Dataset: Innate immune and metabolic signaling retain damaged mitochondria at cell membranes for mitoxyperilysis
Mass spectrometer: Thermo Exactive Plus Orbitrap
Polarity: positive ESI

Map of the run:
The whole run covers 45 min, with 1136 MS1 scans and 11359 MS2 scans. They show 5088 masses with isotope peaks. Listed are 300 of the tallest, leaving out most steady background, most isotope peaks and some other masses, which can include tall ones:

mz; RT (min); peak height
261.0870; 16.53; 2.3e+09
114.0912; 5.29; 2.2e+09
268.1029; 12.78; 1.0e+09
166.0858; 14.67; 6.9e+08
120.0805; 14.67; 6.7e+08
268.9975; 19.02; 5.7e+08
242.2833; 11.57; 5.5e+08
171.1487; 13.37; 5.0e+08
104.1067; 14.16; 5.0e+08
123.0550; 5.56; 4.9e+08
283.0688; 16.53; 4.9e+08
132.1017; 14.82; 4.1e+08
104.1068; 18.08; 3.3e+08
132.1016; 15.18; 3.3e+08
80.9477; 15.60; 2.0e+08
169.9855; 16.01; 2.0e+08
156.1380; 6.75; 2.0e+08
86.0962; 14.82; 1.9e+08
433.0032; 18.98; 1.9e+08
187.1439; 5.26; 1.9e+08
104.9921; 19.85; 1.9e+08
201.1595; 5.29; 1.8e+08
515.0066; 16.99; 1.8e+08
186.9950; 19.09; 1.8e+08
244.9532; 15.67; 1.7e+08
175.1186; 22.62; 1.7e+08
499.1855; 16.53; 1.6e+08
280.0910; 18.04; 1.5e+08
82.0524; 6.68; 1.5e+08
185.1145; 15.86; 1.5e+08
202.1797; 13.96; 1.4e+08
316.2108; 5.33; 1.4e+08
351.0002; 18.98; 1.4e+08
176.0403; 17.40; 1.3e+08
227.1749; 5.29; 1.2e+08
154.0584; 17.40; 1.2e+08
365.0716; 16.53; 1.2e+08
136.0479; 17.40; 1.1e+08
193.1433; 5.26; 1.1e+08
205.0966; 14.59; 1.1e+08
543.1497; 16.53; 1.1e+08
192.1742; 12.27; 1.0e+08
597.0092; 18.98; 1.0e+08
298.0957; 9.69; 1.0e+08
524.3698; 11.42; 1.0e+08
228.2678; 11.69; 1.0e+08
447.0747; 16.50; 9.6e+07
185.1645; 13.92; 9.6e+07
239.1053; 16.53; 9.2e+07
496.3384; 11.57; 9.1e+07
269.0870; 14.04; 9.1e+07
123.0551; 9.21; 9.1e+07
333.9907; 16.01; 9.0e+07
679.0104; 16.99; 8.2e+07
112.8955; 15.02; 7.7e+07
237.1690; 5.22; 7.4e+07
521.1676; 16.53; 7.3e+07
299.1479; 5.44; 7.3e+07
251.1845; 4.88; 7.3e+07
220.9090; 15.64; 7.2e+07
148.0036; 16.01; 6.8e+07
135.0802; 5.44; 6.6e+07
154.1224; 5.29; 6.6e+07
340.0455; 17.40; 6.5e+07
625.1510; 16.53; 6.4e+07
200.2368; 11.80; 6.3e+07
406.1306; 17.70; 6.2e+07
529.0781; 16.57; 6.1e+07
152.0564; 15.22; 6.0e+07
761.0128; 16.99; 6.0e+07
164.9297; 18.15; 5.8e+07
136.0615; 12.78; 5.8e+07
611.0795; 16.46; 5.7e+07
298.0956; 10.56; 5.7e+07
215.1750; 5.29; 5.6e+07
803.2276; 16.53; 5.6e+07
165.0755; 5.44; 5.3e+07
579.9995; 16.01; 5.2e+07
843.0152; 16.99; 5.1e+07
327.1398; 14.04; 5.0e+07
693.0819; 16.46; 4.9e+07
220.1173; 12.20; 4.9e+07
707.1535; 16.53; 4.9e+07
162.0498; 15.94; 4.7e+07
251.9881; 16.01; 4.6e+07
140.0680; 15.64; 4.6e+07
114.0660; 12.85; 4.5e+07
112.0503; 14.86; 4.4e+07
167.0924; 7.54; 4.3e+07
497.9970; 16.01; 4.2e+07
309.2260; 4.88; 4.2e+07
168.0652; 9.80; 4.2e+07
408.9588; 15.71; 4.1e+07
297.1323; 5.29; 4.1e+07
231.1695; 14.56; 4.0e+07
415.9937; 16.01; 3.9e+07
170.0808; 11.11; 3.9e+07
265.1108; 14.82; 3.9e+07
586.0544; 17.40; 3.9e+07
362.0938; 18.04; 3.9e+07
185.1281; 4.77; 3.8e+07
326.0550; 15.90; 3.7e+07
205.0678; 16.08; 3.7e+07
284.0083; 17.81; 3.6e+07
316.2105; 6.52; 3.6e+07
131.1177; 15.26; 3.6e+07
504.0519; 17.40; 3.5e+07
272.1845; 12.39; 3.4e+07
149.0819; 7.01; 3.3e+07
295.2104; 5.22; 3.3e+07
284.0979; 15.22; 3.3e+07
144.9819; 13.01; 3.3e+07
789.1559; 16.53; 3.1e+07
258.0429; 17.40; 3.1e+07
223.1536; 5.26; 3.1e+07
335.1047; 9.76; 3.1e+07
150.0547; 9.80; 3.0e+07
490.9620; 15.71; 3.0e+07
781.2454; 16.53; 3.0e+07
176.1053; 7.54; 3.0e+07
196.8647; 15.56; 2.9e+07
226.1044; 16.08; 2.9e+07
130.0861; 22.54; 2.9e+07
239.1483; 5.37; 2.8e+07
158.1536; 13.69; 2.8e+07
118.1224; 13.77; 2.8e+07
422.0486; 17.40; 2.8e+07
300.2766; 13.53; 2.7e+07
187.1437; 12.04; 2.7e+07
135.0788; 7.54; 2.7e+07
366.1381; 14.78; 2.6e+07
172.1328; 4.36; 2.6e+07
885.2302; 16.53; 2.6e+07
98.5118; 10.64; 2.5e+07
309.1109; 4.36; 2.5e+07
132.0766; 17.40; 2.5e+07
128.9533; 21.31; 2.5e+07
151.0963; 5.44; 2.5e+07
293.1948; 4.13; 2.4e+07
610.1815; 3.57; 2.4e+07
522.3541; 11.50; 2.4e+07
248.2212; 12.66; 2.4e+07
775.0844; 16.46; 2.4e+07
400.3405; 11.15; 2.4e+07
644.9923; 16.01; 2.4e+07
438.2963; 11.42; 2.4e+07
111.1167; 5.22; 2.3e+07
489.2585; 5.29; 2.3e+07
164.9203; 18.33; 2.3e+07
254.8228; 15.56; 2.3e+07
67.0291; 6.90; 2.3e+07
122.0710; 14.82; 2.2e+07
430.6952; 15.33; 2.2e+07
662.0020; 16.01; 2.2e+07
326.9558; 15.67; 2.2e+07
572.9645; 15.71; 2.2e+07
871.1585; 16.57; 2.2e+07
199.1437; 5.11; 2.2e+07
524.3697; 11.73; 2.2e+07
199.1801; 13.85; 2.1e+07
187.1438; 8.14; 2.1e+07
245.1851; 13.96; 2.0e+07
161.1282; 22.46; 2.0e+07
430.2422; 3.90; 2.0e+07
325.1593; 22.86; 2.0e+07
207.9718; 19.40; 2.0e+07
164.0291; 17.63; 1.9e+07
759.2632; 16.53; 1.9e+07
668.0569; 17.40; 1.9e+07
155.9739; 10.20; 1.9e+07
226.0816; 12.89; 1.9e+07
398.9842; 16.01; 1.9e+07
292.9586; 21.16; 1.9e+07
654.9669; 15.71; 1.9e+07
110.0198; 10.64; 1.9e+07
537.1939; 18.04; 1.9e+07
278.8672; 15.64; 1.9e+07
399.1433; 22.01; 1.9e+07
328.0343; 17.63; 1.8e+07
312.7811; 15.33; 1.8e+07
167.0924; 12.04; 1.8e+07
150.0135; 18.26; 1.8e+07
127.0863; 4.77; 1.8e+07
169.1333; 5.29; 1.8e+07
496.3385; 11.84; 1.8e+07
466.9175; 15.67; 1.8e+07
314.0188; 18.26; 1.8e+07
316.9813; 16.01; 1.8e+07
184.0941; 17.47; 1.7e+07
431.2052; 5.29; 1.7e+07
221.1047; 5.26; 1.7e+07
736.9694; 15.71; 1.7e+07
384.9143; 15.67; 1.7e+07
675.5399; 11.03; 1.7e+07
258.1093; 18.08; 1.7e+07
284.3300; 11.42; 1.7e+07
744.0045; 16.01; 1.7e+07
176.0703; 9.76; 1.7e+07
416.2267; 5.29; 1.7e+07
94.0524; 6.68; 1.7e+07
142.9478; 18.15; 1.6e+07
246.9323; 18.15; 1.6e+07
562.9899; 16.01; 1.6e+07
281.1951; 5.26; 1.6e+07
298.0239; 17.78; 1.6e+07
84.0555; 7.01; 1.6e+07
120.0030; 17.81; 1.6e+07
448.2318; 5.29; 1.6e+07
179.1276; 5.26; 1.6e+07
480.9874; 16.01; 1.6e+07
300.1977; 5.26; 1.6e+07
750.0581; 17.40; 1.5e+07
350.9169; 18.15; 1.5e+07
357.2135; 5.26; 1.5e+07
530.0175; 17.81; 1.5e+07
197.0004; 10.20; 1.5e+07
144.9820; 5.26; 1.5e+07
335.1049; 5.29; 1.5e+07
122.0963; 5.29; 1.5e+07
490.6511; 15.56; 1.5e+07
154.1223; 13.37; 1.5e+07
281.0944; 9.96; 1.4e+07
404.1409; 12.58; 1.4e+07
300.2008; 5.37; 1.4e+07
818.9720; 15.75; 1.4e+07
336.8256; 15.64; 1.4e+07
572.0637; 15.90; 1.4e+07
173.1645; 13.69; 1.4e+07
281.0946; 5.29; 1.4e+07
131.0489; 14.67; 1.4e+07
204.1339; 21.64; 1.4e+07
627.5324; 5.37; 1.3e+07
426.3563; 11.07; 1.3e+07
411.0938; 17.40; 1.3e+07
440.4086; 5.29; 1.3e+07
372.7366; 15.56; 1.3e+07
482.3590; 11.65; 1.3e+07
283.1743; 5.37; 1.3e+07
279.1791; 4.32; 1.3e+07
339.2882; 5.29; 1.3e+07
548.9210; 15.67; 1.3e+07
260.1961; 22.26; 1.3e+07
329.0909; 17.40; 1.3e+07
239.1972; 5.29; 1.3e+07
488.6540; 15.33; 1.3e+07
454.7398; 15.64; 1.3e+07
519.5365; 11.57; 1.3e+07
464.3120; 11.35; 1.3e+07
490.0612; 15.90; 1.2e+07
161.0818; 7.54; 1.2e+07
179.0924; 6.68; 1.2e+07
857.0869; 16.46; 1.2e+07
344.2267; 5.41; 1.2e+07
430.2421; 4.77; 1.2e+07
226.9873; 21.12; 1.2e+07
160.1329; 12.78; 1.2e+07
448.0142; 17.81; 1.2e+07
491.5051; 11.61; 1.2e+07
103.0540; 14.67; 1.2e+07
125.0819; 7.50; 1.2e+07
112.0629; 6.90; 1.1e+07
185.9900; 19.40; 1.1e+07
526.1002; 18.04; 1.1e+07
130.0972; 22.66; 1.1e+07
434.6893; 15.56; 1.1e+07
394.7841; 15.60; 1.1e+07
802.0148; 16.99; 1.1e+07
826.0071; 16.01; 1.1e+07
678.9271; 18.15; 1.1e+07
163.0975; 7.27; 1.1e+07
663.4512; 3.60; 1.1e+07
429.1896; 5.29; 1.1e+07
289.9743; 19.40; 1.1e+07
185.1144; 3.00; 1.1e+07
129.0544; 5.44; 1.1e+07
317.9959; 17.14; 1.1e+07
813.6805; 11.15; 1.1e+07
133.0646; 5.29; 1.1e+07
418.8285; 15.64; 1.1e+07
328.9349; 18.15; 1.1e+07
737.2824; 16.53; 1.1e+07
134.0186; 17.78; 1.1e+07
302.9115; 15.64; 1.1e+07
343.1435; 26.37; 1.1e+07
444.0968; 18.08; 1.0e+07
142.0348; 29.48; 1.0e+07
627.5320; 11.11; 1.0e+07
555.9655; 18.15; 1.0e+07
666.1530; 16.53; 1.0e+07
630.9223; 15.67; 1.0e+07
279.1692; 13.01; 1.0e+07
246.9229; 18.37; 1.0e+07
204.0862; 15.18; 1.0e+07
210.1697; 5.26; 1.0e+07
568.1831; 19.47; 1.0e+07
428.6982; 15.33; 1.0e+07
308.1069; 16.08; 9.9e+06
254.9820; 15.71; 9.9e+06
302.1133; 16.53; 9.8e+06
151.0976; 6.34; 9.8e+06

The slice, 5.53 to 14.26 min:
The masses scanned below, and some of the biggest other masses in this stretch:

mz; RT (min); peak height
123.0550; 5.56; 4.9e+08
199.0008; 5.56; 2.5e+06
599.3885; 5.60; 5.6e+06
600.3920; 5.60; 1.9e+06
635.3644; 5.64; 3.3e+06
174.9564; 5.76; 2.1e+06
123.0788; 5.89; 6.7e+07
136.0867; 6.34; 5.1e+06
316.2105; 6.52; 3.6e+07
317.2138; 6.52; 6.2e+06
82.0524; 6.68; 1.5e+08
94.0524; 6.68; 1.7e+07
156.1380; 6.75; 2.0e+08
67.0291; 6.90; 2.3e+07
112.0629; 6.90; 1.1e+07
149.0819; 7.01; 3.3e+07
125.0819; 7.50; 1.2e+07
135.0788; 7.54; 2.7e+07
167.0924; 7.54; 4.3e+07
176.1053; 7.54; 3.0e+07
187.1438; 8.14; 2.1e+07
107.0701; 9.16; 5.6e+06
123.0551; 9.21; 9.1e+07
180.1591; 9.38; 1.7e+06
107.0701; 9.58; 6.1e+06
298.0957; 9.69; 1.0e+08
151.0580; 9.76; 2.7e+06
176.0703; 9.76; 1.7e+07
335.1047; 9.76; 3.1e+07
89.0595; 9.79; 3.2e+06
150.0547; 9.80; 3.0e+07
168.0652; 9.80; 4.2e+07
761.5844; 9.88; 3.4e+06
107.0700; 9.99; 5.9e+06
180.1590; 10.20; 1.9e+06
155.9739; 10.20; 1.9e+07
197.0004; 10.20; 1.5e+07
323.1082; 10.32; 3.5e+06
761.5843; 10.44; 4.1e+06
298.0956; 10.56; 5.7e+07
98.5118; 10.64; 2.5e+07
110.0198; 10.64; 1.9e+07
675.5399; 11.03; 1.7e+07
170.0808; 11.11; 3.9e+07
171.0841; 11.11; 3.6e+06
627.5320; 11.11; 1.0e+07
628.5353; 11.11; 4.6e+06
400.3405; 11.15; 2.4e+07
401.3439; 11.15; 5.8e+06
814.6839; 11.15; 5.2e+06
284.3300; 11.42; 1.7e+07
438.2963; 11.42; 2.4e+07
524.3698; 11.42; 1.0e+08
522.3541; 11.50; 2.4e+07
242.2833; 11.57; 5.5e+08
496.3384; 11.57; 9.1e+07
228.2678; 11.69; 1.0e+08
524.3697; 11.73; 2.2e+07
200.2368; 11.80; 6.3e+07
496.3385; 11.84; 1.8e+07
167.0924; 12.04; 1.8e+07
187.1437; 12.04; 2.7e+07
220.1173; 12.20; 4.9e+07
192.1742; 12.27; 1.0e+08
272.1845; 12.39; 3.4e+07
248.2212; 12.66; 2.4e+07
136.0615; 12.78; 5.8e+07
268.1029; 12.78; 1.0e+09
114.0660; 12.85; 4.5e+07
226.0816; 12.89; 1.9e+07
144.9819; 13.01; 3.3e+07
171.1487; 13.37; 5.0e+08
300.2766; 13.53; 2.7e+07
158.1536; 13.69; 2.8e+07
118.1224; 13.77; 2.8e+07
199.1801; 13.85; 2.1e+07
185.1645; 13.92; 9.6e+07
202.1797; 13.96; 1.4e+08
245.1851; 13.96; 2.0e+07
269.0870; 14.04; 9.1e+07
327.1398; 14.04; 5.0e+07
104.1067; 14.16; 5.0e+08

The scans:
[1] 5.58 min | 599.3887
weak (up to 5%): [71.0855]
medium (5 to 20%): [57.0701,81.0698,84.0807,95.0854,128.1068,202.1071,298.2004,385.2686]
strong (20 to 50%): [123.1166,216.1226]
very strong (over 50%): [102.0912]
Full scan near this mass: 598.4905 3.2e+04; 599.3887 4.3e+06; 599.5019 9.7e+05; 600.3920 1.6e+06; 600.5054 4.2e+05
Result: Ranked ion formulas (unconfirmed): C31H55N2O9+ 0.74. Assuming C31H55N2O9+: assigned ions: 385.2686 C20H37N2O5+, 298.2004 C16H28NO4+, 216.1226 C10H18NO4+, 202.1071 C9H16NO4+, 128.1068 C7H14NO+, 123.1166 C9H15+, 102.0912 C5H12NO+, 95.0854 C7H11+, 84.0807 C5H10N+, 81.0698 C6H9+, 71.0855 C5H11+, 57.0701 C4H9+. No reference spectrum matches.

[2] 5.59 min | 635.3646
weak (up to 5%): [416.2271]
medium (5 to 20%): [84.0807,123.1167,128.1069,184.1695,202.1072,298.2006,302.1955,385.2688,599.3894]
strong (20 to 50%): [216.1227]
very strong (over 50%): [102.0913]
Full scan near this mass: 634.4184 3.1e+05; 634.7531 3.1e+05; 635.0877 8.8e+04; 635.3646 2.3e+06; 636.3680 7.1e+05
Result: Losses from the precursor: HCl to 599.3894. Fragments with one fitting formula: 128.1069 C7H14NO+, 123.1167 C9H15+, 102.0913 C5H12NO+, 84.0807 C5H10N+. Ranked ion formulas (unconfirmed): C35H52N2NaO7+ 0.10. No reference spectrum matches.

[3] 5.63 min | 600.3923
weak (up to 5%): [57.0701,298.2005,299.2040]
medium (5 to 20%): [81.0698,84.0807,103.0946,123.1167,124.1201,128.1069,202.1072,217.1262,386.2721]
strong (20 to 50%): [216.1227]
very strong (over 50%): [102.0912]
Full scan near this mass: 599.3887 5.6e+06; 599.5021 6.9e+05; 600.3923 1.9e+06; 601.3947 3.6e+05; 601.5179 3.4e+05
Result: Fragments with one fitting formula: 128.1069 C7H14NO+, 123.1167 C9H15+, 102.0912 C5H12NO+, 84.0807 C5H10N+, 81.0698 C6H9+. Ranked ion formulas (unconfirmed): C32H60NO5P2+ 0.15. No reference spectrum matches.

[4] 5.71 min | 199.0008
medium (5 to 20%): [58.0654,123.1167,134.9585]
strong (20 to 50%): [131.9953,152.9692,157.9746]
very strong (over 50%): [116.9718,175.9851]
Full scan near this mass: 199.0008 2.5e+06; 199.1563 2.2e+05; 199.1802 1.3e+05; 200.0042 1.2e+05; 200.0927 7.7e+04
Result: Reads as inorganic or metal-containing ion.

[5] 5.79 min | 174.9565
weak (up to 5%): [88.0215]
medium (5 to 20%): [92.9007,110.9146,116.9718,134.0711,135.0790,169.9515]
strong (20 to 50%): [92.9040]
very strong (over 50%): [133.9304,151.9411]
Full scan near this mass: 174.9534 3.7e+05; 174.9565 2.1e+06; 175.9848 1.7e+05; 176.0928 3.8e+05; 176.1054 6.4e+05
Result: Reads as inorganic or metal-containing ion.

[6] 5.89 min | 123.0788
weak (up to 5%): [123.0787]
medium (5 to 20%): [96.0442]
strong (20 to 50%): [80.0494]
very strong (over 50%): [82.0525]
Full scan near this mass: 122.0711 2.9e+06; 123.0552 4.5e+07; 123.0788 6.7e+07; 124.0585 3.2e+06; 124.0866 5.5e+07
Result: Fragments with one fitting formula: 80.0494 C5H6N+. No formula scored well. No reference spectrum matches.

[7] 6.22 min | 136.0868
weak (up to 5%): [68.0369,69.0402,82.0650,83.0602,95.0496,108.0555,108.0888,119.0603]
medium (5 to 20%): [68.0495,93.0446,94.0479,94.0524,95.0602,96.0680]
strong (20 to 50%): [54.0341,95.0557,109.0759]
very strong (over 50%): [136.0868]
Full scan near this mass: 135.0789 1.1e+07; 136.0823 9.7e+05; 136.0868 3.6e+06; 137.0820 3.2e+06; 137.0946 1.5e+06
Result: Ion formula C7H10N3+; adduct and structure open.
Peak formulas, by exact mass: 54.0341 = C3H4N+; 68.0495 = C4H6N+; 82.0650 = C5H8N+; 83.0602 = C4H7N2+; 93.0446 = C5H5N2+; 94.0524 = C5H6N2+•; 95.0602 = C5H7N2+; 108.0555 = C5H6N3+; 109.0759 = C6H9N2+; 119.0603 = C7H7N2+; 136.0868 = precursor

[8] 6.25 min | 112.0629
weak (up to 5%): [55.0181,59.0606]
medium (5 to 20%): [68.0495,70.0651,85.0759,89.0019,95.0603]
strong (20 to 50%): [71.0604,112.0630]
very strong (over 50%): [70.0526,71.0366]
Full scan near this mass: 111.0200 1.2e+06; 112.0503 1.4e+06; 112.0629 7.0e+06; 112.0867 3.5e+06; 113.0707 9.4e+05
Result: Losses from the precursor: C2H2O to 70.0526. Fragments with one fitting formula: 95.0603 C5H7N2+, 71.0604 C3H7N2+, 70.0651 C4H8N+, 68.0495 C4H6N+. No formula scored well. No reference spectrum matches.

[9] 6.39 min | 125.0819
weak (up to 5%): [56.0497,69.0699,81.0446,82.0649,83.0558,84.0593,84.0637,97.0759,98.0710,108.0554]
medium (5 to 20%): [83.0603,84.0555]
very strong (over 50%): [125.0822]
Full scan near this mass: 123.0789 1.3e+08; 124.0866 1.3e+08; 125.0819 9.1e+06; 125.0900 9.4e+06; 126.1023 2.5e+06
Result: Ranked ion formulas (unconfirmed): C5H9N4+ 0.92. If right, neutral C5H8N4, [M+H]+. Assuming C5H9N4+: fragment formulas: 108.0554 C5H6N3+, 98.0710 C4H8N3+, 84.0555 C3H6N3+, 83.0603 C4H7N2+, 81.0446 C4H5N2+, 56.0497 C3H6N+. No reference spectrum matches. The spectrum may be mixed.

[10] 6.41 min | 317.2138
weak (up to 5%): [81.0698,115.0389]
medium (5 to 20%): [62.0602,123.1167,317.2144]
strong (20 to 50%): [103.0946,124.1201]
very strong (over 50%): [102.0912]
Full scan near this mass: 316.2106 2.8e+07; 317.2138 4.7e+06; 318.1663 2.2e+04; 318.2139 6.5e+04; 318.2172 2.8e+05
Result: Likely formula C16H29NO5 ([M+H]+, ion C16H30NO5+). The selected precursor is its M+1 isotope peak.

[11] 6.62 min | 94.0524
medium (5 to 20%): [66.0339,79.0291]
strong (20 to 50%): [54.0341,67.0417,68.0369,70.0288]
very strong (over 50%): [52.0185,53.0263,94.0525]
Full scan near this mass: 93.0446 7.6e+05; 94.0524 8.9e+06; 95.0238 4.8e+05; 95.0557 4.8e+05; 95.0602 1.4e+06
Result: Losses from the precursor: HCN to 67.0417. Fragments with one fitting formula: 79.0291 C4H3N2+, 66.0339 C4H4N+, 54.0341 C3H4N+, 52.0185 C3H2N+. No formula scored well. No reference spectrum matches.

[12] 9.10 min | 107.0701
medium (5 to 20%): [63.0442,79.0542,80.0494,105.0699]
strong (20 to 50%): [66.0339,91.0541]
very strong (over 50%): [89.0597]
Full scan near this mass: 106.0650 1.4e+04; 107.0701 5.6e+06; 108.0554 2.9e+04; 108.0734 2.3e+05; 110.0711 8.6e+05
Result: [M+H]+ of C4H10O3, probably Diethylene glycol, OCCOCCO. Likely class: Organooxygen compounds.
Chance of each structure for C4H10O3 [M+H]+: Diethylene glycol, OCCOCCO: 0.77; other: 0.23
Peak formulas, by exact mass: 63.0442 = C2H7O2+; 89.0597 = C4H9O2+

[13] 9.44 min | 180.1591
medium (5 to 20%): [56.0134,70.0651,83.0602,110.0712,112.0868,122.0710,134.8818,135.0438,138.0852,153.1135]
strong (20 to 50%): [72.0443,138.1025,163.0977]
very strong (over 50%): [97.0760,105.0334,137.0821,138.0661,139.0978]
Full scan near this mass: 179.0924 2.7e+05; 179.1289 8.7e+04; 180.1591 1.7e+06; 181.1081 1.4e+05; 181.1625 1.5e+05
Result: No formula scored well. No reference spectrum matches.

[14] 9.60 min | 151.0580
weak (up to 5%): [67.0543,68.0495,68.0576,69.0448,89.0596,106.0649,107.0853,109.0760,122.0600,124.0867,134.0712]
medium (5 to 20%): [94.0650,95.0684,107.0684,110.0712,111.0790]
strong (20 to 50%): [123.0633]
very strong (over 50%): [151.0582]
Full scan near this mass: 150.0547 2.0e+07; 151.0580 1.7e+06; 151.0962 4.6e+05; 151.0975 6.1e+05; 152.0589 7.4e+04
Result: Ion formula probably C8H8NO2+. The selected precursor is its M+1 isotope peak.

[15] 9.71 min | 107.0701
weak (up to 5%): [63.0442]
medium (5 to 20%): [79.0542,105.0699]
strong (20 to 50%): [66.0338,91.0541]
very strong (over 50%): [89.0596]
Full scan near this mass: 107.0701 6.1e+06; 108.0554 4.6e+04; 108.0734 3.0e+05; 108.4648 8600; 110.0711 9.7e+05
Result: [M+H]+ of C4H10O3, probably Diethylene glycol, OCCOCCO. Likely class: Organooxygen compounds.
Chance of each structure for C4H10O3 [M+H]+: Diethylene glycol, OCCOCCO: 0.76; other: 0.24
Peak formulas, by exact mass: 63.0442 = C2H7O2+; 89.0596 = C4H9O2+

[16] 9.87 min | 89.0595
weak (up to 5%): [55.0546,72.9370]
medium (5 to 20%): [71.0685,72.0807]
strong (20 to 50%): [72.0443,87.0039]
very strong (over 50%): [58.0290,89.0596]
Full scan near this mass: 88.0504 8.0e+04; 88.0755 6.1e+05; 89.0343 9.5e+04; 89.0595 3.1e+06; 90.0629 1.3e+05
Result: Ion formula probably C4H9O2+. This spectrum alone may not be enough to confirm it.

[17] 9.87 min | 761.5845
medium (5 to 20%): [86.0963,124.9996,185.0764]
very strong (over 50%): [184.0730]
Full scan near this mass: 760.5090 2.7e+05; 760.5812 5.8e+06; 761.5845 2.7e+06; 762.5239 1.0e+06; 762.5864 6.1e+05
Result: Likely the lipid PC 34:1 (C42H82NO8P, [M+H]+). The selected precursor is its M+1 isotope peak.

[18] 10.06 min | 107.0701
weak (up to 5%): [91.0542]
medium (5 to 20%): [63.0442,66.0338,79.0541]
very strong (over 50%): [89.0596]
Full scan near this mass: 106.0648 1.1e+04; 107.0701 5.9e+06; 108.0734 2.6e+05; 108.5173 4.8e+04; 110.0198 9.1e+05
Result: Ion formula C4H11O3+; adduct and structure open. A better scan would help confirm this.
Chance of each structure for C4H10O3 [M+H]+: Diethylene glycol, OCCOCCO: 0.19; 1,2,4-Butanetriol, OCCC(O)CO: 0.06; 3-methoxypropane-1,2-diol, COCC(O)CO: 0.03; other: 0.72
Peak formulas, by exact mass: 63.0442 = C2H7O2+; 89.0596 = C4H9O2+

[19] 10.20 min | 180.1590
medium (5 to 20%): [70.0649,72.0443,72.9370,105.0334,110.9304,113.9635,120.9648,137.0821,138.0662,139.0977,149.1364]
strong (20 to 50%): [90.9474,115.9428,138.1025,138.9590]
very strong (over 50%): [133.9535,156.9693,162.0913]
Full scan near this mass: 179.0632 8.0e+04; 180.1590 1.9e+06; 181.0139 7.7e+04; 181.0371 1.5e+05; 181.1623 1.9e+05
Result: No formula scored well. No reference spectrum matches.

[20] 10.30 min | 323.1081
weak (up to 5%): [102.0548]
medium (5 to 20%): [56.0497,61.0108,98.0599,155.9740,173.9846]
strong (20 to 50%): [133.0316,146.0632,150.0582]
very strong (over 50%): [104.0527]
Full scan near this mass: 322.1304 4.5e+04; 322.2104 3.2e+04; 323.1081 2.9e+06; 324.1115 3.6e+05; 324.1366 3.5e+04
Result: [M+H]+ of C12H22N2O4S2; probably CSCCC(NC(=O)C(CCSC)NC(C)=O)C(=O)O or a near isomer. Likely class: Carboxylic acids and derivatives.
Peak formulas, by exact mass: 56.0497 = C3H6N+; 61.0108 = C2H5S+; 98.0599 = C5H8NO+; 102.0548 = C4H8NO2+; 104.0527 = C4H10NS+; 133.0316 = C5H9O2S+; 146.0632 = C6H12NOS+; 150.0582 = C5H12NO2S+; 173.9846 = C5H4NO4S+

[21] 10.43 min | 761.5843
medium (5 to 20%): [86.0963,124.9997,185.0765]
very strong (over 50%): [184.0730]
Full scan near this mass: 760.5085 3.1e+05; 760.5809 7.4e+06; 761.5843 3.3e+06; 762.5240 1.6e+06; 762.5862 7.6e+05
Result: Likely the lipid PC 34:1 (C42H82NO8P, [M+H]+). The selected precursor is its M+1 isotope peak.

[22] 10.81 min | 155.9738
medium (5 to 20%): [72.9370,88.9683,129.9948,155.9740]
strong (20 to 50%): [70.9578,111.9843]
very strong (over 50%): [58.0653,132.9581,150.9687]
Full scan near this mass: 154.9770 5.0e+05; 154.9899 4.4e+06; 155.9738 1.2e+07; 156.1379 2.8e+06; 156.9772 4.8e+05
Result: Reads as inorganic or metal-containing ion.

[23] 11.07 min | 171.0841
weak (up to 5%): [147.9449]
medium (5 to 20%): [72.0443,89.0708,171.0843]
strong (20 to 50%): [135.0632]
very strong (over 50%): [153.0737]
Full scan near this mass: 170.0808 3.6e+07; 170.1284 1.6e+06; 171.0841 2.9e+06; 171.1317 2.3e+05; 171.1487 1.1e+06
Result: Ion formula C8H12NO3+; adduct and structure open. The selected precursor is its M+1 isotope peak.

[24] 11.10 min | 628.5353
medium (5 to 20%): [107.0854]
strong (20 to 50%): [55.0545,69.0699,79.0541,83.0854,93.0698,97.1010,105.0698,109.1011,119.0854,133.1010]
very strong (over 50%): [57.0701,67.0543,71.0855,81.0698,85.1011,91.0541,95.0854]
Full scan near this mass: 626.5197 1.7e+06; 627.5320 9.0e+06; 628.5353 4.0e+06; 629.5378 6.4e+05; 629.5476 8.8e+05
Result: Fragments with one fitting formula: 133.1010 C10H13+, 119.0854 C9H11+, 109.1011 C8H13+, 107.0854 C8H11+, 105.0698 C8H9+, 97.1010 C7H13+, 95.0854 C7H11+, 93.0698 C7H9+, 91.0541 C7H7+, 85.1011 C6H13+, 83.0854 C6H11+, 81.0698 C6H9+, 79.0541 C6H7+, 71.0855 C5H11+, 69.0699 C5H9+, 67.0543 C5H7+, 57.0701 C4H9+, 55.0545 C4H7+. Possible markers: 91.0541 (benzyl or tropylium). No formula scored well. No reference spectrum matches.

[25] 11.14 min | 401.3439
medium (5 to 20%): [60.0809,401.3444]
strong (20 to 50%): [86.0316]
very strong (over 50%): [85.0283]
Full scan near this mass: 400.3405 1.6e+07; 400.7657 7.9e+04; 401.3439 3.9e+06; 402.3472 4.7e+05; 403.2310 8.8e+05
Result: Ion formula C23H46NO4+; adduct and structure open. Likely class: Fatty Acyls. The selected precursor is its M+1 isotope peak.

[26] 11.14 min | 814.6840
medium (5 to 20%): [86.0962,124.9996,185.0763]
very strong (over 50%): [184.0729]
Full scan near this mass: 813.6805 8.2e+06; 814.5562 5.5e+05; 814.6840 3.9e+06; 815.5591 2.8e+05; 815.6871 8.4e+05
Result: [M+H]+ of SM 42:2;O2, C47H93N2O6P. The selected precursor is its M+1 isotope peak.

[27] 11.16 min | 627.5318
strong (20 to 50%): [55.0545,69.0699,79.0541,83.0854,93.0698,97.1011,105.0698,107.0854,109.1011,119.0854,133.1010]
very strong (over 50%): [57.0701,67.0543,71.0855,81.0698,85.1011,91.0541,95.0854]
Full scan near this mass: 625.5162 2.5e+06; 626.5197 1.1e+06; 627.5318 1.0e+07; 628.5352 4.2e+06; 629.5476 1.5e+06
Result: Ion formula probably C41H71O4+.
Peak formulas, by exact mass: 55.0545 = C4H7+; 57.0701 = C4H9+; 67.0543 = C5H7+; 69.0699 = C5H9+; 71.0855 = C5H11+; 79.0541 = C6H7+; 81.0698 = C6H9+; 83.0854 = C6H11+; 85.1011 = C6H13+; 91.0541 = C7H7+; 93.0698 = C7H9+; 95.0854 = C7H11+; 97.1011 = C7H13+; 105.0698 = C8H9+; 107.0854 = C8H11+; 109.1011 = C8H13+; 119.0854 = C9H11+; 133.1010 = C10H13+

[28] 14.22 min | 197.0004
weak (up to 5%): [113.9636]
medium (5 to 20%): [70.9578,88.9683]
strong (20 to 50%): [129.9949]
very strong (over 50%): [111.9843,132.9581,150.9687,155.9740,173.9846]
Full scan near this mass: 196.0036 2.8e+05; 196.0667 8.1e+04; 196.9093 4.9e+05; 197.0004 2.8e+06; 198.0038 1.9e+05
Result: Reads as inorganic or metal-containing ion.

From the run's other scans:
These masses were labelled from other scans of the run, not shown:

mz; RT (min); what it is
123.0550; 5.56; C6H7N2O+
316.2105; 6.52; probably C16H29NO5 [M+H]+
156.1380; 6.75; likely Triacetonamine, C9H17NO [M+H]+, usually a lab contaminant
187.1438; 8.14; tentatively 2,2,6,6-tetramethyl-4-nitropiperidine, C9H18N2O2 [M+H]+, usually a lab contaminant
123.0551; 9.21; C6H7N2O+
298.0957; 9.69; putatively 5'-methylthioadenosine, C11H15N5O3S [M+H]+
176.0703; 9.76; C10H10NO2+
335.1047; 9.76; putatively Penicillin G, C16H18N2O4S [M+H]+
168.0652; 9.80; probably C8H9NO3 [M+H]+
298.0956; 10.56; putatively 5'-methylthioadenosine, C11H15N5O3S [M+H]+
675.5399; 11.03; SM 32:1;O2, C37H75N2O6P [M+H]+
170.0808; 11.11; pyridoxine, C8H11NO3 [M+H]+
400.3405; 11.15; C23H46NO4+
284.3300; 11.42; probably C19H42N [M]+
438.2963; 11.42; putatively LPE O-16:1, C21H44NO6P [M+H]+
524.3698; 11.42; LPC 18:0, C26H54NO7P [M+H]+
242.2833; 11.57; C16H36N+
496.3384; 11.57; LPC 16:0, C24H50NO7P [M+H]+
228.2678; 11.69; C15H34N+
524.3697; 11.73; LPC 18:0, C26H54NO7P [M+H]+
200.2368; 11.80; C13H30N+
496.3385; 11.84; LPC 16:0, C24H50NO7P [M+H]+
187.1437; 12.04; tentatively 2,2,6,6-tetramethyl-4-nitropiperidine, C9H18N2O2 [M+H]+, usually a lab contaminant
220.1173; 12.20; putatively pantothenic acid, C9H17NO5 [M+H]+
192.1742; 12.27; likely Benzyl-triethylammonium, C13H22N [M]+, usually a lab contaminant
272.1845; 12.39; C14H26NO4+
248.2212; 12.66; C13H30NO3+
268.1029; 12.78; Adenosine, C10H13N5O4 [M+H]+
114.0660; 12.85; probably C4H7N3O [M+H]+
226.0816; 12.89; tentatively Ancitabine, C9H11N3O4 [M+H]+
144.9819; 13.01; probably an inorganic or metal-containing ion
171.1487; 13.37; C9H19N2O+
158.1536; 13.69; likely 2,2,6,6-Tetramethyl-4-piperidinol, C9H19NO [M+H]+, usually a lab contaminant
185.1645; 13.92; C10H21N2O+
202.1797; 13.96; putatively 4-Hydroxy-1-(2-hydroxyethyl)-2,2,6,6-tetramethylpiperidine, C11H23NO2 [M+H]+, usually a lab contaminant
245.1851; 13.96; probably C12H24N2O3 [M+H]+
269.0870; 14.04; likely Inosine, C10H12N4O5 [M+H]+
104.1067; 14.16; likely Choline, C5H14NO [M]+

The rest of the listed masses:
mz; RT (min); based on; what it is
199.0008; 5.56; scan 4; probably an inorganic or metal-containing ion
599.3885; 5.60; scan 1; unassigned
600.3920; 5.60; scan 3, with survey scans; probably an isotope peak of 599.3885
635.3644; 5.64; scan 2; unassigned
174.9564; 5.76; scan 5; probably an inorganic or metal-containing ion
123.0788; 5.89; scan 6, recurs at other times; unassigned (perhaps background, or a peak's tail)
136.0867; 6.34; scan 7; C7H10N3+
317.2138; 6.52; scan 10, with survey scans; probably an isotope peak of 316.2105
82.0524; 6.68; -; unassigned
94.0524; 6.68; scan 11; unassigned
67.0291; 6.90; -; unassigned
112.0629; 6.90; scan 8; unassigned
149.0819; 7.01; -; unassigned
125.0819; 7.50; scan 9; unassigned
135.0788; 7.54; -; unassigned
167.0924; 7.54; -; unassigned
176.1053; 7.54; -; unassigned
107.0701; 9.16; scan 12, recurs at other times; likely Diethylene glycol, C4H10O3 [M+H]+, usually a lab contaminant (perhaps background, or a peak's tail)
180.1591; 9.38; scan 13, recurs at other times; unassigned (perhaps background, or a peak's tail)
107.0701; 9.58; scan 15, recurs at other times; likely Diethylene glycol, C4H10O3 [M+H]+, usually a lab contaminant (perhaps background, or a peak's tail)
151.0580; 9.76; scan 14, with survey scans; probably an isotope peak of 150.0547
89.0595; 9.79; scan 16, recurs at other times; tentatively C4H9O2+ (perhaps background, or a peak's tail)
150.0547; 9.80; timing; probably [M+H-H2O]+ of the molecule that gives 168.0652 (C8H9NO3)
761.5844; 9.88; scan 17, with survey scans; probably an isotope peak of 760.5811
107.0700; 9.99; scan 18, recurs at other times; probably C4H11O3+ (perhaps background, or a peak's tail)
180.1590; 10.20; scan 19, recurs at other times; unassigned (perhaps background, or a peak's tail)
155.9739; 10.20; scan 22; probably an inorganic or metal-containing ion
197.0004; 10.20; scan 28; probably an inorganic or metal-containing ion
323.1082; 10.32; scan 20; likely CSCCC(NC(=O)C(CCSC)NC(C)=O)C(=O)O or an isomer, C12H22N2O4S2 [M+H]+
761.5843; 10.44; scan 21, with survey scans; probably an isotope peak of 760.5809
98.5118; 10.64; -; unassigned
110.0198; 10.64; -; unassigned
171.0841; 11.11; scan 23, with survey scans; probably an isotope peak of 170.0808
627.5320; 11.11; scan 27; tentatively C41H71O4+
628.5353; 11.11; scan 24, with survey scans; probably an isotope peak of 627.5320
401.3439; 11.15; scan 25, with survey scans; probably an isotope peak of 400.3405
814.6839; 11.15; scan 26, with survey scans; probably an isotope peak of 813.6805
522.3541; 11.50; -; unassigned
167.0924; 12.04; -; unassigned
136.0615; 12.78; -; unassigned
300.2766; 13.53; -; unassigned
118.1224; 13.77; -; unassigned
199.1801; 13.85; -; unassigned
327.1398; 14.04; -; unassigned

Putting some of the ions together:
- At 9.80 min, 2 masses probably come from one molecule, C8H9NO3: 168.0652 [M+H]+ and 150.0547 [M+H-H2O]+.